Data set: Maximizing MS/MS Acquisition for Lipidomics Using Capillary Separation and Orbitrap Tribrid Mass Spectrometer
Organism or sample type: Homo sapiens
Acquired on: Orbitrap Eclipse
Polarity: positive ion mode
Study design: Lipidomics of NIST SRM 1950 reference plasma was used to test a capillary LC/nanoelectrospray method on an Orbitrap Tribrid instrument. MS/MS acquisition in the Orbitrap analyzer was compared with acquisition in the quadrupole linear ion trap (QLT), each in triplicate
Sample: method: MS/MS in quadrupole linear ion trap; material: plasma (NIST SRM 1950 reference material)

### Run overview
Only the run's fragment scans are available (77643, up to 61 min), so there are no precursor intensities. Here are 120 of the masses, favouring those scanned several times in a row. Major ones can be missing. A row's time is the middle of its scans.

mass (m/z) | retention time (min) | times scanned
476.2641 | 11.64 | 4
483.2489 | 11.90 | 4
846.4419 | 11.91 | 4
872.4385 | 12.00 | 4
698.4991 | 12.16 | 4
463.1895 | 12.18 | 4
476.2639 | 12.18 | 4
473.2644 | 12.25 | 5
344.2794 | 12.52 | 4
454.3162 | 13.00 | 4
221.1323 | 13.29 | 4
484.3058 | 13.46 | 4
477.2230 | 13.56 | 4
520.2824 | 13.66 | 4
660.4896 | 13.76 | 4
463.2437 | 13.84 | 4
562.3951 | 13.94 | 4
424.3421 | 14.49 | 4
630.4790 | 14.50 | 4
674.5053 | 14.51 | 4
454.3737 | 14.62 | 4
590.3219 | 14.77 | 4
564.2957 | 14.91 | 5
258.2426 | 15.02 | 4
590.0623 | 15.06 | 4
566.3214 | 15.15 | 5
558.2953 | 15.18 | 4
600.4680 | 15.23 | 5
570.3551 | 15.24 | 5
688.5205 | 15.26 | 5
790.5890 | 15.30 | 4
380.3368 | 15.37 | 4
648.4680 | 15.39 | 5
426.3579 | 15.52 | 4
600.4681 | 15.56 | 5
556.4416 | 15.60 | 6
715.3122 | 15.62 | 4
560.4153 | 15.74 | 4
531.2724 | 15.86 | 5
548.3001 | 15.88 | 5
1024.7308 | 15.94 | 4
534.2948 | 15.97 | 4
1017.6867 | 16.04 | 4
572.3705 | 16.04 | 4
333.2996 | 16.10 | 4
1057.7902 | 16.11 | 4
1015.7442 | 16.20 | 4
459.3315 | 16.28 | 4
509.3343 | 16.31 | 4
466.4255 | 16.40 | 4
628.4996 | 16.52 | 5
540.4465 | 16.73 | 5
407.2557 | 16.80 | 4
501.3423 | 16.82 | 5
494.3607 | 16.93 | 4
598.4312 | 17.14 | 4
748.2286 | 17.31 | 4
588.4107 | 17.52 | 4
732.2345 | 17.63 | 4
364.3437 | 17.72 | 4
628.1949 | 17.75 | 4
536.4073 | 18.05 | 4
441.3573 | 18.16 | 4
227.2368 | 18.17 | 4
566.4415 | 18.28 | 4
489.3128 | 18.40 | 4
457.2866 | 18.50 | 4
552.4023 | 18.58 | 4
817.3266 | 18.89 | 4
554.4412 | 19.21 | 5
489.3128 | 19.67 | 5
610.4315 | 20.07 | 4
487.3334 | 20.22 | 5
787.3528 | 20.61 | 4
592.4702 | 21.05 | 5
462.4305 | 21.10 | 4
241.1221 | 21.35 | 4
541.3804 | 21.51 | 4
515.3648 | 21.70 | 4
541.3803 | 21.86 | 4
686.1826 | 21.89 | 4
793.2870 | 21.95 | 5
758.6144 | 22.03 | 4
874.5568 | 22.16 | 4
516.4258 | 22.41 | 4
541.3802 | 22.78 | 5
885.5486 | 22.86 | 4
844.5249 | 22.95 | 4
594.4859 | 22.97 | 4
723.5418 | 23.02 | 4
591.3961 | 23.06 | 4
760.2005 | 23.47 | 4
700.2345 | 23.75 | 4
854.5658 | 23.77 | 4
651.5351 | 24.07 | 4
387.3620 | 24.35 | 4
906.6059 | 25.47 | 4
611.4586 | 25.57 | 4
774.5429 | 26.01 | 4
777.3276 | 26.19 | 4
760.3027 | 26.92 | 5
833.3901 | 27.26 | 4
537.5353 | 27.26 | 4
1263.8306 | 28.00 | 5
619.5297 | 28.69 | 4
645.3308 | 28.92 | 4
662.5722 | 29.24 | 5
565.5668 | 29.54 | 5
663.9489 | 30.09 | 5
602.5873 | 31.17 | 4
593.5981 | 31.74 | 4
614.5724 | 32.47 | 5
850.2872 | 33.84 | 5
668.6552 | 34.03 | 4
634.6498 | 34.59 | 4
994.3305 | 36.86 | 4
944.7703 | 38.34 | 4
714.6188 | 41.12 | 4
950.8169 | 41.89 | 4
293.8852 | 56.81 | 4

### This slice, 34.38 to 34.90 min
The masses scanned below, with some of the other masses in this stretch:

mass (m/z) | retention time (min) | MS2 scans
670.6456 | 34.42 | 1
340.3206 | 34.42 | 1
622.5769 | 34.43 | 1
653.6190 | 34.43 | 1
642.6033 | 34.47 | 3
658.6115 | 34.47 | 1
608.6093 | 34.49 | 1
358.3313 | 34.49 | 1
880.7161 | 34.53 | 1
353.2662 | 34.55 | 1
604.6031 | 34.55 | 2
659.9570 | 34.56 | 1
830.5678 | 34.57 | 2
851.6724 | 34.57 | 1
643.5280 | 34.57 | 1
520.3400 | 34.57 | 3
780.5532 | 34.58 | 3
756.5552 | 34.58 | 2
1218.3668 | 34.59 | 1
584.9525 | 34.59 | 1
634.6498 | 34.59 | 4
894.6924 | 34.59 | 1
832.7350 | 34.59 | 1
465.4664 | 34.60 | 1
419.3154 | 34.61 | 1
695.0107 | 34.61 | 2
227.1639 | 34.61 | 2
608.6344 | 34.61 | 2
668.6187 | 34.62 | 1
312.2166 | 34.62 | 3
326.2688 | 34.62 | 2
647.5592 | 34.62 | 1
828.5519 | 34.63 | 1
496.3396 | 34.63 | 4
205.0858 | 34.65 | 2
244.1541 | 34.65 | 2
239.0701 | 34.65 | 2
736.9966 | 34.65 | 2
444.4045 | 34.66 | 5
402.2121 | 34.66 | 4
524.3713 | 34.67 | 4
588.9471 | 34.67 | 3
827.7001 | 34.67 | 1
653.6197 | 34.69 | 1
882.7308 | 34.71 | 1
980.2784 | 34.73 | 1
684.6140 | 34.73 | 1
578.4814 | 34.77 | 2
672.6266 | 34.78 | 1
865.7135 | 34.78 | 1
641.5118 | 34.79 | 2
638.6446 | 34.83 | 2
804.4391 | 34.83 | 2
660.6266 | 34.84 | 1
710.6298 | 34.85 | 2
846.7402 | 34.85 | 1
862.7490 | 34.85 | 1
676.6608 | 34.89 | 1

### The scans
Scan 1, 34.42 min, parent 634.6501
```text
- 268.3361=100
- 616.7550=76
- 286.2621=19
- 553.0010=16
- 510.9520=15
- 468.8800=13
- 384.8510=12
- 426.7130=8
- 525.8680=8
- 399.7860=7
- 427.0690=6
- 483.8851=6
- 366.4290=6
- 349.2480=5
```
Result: Best ion formula, uncertain: C42H84NO2+. Some main peaks are unassigned, so the spectrum may be mixed.

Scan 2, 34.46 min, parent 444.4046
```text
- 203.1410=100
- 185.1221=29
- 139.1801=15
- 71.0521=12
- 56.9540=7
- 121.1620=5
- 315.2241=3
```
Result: Best ion formula, uncertain: C26H54NO4+. Another ion of the same compound would help confirm this.

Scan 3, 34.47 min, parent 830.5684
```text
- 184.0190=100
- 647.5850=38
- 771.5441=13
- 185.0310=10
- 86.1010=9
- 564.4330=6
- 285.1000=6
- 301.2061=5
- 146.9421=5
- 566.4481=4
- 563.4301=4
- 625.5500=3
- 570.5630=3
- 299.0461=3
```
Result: Best ion formula, uncertain: C48H81NO8P+. This scan alone may not settle the call. Some main peaks are unassigned, so the spectrum may be mixed.

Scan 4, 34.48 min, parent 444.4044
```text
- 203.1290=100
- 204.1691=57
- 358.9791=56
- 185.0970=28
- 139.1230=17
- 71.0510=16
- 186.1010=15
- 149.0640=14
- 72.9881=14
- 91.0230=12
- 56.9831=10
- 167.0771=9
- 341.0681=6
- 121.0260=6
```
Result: Best ion formula, uncertain: C26H54NO4+. Some main peaks are unassigned, so the spectrum may be mixed.

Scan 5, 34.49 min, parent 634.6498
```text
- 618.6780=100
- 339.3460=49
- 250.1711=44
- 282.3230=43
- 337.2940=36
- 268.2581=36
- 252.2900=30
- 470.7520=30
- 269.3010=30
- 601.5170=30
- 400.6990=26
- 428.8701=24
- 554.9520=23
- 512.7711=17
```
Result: Best ion formula, uncertain: C42H84NO2+. This scan alone may not settle the call. Some main peaks are unassigned, so the spectrum may be mixed.

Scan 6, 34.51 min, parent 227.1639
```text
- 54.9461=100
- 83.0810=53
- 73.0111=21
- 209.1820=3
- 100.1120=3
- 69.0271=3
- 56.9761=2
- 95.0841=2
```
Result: Best ion formula, uncertain: C13H23O3+. The call may need more than this one scan. Some main peaks are unassigned, so the spectrum may be mixed.

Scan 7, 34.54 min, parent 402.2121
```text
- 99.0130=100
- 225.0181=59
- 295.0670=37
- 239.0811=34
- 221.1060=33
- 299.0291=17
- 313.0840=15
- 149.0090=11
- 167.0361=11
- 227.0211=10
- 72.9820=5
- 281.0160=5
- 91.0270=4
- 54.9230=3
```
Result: Likely siloxane background ion. This scan alone may not settle the call. Estimated probability 0.93.

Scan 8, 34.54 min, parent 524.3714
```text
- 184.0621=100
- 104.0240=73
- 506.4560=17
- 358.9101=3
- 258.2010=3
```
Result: Best ion formula, uncertain: C26H55NO7P+. This scan alone may not settle the call.

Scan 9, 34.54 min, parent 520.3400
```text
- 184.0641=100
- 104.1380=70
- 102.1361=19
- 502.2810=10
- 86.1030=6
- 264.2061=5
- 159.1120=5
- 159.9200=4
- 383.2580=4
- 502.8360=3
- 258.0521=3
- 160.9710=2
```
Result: Best ion formula, uncertain: C26H51NO7P+. Estimated probability 0.74.

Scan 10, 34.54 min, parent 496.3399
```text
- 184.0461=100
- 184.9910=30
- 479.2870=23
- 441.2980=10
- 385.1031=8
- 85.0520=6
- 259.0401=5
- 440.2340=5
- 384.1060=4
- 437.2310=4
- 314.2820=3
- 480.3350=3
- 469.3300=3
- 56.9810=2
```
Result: Best ion formula, uncertain: C24H51NO7P+. This scan alone may not settle the call.

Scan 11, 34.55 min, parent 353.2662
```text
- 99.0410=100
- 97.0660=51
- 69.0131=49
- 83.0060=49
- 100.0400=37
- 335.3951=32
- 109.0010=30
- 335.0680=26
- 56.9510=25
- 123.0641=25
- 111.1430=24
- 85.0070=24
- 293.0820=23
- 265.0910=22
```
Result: Formula: undetermined. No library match.

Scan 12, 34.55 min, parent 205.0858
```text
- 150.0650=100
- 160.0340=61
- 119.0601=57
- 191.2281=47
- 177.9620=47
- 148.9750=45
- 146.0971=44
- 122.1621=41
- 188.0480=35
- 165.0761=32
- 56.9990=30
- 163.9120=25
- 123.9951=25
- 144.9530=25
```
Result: Best ion formula, uncertain: C12H13O3+. Some main peaks are unassigned, so the spectrum may be mixed.

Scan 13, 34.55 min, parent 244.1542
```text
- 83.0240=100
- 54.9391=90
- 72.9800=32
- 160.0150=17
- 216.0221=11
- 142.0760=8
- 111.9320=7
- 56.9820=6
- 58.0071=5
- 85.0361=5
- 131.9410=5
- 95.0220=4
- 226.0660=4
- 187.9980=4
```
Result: Best ion formula, uncertain: C12H22NO4+. This scan alone may not settle the call. Some main peaks are unassigned, so the spectrum may be mixed.

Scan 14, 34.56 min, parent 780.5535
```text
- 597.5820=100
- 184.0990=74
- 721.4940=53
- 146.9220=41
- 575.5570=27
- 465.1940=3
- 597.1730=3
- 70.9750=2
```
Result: Likely the lipid PC 36:5 (C44H79NO8P, [M]+). Some main peaks are unassigned, so the spectrum may be mixed.

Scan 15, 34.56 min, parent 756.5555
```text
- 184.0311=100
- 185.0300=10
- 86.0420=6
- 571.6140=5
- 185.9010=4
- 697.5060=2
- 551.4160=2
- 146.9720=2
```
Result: C42H79NO8P+; most likely C42H78NO8P as [M+H]+. No structure assigned. This scan alone may not settle the call. Estimated probability 0.70.
Fragment ions:
  571.6140 C41H79+

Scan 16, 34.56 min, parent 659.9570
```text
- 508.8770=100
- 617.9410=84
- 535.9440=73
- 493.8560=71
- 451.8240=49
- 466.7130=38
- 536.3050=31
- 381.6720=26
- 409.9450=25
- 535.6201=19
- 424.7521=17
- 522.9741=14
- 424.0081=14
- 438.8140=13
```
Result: Likely inorganic or metal-containing ion. Estimated probability 0.65.

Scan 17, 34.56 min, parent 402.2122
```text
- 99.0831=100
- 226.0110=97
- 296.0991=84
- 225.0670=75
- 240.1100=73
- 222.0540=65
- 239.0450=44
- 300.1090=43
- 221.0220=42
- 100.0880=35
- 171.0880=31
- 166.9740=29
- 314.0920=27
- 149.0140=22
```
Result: Likely siloxane background ion. This scan alone may not settle the call. Estimated probability 0.93.

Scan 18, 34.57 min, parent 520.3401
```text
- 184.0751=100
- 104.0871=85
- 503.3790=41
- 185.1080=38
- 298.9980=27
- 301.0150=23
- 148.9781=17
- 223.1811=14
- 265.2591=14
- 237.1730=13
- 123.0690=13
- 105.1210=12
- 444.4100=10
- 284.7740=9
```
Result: Tentatively the lipid LPC 18:2 (C26H50NO7P, [M+H]+). Some main peaks are unassigned, so the spectrum may be mixed.

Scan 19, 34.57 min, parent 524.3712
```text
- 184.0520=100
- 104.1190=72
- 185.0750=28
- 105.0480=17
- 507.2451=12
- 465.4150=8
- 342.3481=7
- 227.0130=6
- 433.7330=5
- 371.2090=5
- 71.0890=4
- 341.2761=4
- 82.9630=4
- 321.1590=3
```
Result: Best ion formula, uncertain: C26H55NO7P+. Some main peaks are unassigned, so the spectrum may be mixed.

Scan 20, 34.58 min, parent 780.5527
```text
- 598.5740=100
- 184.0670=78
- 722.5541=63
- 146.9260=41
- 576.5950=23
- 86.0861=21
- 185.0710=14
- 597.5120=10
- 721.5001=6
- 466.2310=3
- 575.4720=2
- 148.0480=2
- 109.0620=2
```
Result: Best ion formula, uncertain: C44H79NO8P+.

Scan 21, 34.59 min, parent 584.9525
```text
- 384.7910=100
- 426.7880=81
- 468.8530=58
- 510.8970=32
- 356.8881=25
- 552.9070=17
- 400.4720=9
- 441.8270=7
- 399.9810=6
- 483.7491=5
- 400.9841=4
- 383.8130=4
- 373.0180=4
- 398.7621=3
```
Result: Likely inorganic or metal-containing ion. Estimated probability 0.65.

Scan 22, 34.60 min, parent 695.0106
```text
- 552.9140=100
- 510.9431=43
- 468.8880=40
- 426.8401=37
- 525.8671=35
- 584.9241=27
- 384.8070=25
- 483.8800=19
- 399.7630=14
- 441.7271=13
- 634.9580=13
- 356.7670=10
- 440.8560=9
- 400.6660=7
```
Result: Likely inorganic or metal-containing ion. Estimated probability 0.65.

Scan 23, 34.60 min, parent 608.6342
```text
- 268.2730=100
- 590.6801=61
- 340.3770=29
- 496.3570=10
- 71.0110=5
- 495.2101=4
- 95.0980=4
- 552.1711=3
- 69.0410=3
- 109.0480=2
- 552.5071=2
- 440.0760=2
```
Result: Best ion formula, uncertain: C40H82NO2+. This scan alone may not settle the call. Some main peaks are unassigned, so the spectrum may be mixed.

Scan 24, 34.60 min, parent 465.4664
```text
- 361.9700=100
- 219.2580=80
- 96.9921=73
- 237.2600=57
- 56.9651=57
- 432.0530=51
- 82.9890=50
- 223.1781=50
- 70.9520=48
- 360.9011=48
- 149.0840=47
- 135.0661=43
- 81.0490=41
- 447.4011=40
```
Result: Formula: undetermined. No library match.

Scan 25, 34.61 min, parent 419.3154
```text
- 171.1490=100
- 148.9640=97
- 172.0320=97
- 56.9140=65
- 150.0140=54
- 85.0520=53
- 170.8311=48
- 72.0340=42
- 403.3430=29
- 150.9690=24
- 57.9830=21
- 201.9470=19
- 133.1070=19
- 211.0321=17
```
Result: Formula: undetermined. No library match.

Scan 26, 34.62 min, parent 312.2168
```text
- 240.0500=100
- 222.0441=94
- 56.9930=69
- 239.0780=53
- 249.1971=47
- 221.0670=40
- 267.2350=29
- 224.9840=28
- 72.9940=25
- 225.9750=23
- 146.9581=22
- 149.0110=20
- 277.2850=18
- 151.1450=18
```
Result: Best ion formula, uncertain: C17H30NO4+. This scan alone may not settle the call. Some main peaks are unassigned, so the spectrum may be mixed.

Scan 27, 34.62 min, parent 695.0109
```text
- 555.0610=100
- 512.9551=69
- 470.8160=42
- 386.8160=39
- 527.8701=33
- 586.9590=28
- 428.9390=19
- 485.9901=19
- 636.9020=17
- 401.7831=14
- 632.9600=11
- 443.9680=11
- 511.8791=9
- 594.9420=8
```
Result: Likely inorganic or metal-containing ion. Estimated probability 0.65.

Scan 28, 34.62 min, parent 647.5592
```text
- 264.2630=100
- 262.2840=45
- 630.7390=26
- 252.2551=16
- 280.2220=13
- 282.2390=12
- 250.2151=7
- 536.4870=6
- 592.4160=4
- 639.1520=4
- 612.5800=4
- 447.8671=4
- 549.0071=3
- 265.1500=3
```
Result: Best ion formula, uncertain: C39H76NaO5+. Another ion of the same compound would help confirm this. Some main peaks are unassigned, so the spectrum may be mixed.

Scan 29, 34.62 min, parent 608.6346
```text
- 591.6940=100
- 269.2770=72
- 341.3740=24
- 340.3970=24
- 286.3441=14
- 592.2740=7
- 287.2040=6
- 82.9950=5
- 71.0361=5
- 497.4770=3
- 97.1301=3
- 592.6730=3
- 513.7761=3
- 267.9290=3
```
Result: C40H82NO2+; most likely C40H78O2 as [M+NH4]+. No structure assigned. Some main peaks are unassigned, so the spectrum may be mixed.

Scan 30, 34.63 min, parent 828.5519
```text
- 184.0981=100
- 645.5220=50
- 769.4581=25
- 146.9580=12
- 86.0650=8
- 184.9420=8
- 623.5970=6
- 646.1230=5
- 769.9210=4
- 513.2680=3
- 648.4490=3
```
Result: Tentatively the lipid PC 38:6 (C46H80NO8P, [M+Na]+). Another ion of the same compound would help confirm this. Estimated probability 0.65.

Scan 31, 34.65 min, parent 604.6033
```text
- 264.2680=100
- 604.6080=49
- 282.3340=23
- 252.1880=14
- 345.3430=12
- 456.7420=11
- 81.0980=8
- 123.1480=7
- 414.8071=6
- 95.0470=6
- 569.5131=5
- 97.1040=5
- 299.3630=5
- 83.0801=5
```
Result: ceramide; Cer 18:1;O2/22:0; C40H79NO3; [M+H-H2O]+.
Fragment ions:
  264.2680 C18H34N+
  604.6080 C40H78NO2+ precursor

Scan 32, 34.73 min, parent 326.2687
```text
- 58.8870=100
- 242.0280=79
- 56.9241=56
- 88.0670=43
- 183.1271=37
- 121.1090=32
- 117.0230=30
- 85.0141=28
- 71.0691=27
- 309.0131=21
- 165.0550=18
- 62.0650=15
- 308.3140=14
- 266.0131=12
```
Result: Formula: undetermined. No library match.

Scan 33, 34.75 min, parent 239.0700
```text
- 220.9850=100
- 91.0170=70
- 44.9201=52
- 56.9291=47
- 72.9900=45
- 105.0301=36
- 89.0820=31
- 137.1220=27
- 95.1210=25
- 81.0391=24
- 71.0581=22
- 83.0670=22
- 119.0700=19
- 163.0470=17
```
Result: Formula: undetermined. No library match.

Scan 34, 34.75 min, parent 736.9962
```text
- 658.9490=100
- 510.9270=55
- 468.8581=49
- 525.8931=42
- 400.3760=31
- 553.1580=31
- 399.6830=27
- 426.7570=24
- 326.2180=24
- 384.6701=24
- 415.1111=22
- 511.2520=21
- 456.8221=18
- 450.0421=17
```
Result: Precursor loses C6H6 to 658.9490. Formula: undetermined. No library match.

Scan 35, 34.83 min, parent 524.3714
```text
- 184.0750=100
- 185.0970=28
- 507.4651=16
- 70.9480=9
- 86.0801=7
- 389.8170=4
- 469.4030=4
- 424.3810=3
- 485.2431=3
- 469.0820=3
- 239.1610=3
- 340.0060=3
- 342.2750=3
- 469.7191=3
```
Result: The ion is C26H55NO7P+. Estimated probability 0.98.
Fragment ions:
  184.0750 C12H10NO+

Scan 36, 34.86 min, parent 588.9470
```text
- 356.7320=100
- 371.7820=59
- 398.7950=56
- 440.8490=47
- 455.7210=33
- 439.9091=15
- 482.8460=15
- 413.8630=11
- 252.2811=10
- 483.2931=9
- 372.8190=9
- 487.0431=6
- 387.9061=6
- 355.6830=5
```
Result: Likely inorganic or metal-containing ion. Estimated probability 0.65.

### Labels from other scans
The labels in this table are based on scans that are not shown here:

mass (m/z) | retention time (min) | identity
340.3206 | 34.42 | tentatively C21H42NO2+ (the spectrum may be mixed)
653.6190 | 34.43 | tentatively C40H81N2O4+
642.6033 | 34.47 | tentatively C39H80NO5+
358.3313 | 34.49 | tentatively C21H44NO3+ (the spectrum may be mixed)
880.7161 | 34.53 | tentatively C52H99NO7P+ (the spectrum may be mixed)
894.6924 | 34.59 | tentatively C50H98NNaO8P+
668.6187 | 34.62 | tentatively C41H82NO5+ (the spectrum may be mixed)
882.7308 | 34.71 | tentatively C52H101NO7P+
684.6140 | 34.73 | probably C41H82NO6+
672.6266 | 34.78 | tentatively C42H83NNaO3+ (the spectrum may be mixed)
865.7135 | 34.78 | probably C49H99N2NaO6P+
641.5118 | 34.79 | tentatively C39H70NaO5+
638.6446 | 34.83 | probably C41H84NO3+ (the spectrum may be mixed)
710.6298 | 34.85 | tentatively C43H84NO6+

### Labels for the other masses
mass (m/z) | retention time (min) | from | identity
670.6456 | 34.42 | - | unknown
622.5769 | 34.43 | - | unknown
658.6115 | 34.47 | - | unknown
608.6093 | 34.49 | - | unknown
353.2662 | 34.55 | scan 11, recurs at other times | unknown (perhaps background, or a peak's tail)
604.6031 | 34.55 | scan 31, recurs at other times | Cer 18:1;O2/22:0, C40H79NO3 [M+H-H2O]+ (perhaps background, or a peak's tail)
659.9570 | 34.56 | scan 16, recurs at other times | probably an inorganic or metal-containing ion (perhaps background, or a peak's tail)
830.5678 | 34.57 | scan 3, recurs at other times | tentatively C48H81NO8P+ (the spectrum may be mixed) (perhaps background, or a peak's tail)
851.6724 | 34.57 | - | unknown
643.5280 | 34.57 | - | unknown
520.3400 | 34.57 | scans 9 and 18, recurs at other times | tentatively LPC 18:2, C26H50NO7P [M+H]+ (the spectrum may be mixed) (perhaps background, or a peak's tail)
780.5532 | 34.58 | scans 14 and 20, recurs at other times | likely PC 36:5, C44H79NO8P [M]+ (the spectrum may be mixed) (perhaps background, or a peak's tail)
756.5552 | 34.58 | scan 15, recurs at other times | probably C42H78NO8P [M+H]+ (perhaps background, or a peak's tail)
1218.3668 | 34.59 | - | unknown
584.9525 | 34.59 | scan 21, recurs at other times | probably an inorganic or metal-containing ion (perhaps background, or a peak's tail)
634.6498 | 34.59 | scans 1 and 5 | tentatively C42H84NO2+ (the spectrum may be mixed)
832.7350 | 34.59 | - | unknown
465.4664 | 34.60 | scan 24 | unknown
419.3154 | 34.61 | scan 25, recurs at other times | unknown (perhaps background, or a peak's tail)
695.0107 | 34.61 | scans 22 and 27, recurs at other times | probably an inorganic or metal-containing ion (perhaps background, or a peak's tail)
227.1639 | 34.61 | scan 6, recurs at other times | tentatively C13H23O3+ (the spectrum may be mixed) (perhaps background, or a peak's tail)
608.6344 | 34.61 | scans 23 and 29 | probably C40H78O2 [M+NH4]+ (the spectrum may be mixed)
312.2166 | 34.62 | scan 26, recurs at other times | tentatively C17H30NO4+ (the spectrum may be mixed) (perhaps background, or a peak's tail)
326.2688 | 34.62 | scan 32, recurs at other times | unknown (perhaps background, or a peak's tail)
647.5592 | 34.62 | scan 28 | tentatively C39H76NaO5+ (the spectrum may be mixed)
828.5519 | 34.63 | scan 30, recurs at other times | tentatively PC 38:6, C46H80NO8P [M+Na]+ (perhaps background, or a peak's tail)
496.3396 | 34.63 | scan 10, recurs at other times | tentatively C24H51NO7P+ (perhaps background, or a peak's tail)
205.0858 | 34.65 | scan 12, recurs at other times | tentatively C12H13O3+ (the spectrum may be mixed) (perhaps background, or a peak's tail)
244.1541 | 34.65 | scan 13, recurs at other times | tentatively C12H22NO4+ (the spectrum may be mixed) (perhaps background, or a peak's tail)
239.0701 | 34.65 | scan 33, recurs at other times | unknown (perhaps background, or a peak's tail)
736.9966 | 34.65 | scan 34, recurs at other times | unknown (perhaps background, or a peak's tail)
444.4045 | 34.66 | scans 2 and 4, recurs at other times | tentatively C26H54NO4+ (perhaps background, or a peak's tail)
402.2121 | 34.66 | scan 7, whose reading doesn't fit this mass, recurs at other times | unknown (perhaps background, or a peak's tail)
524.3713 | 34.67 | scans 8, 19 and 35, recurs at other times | tentatively C26H55NO7P+ (perhaps background, or a peak's tail)
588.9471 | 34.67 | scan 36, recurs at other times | probably an inorganic or metal-containing ion (perhaps background, or a peak's tail)
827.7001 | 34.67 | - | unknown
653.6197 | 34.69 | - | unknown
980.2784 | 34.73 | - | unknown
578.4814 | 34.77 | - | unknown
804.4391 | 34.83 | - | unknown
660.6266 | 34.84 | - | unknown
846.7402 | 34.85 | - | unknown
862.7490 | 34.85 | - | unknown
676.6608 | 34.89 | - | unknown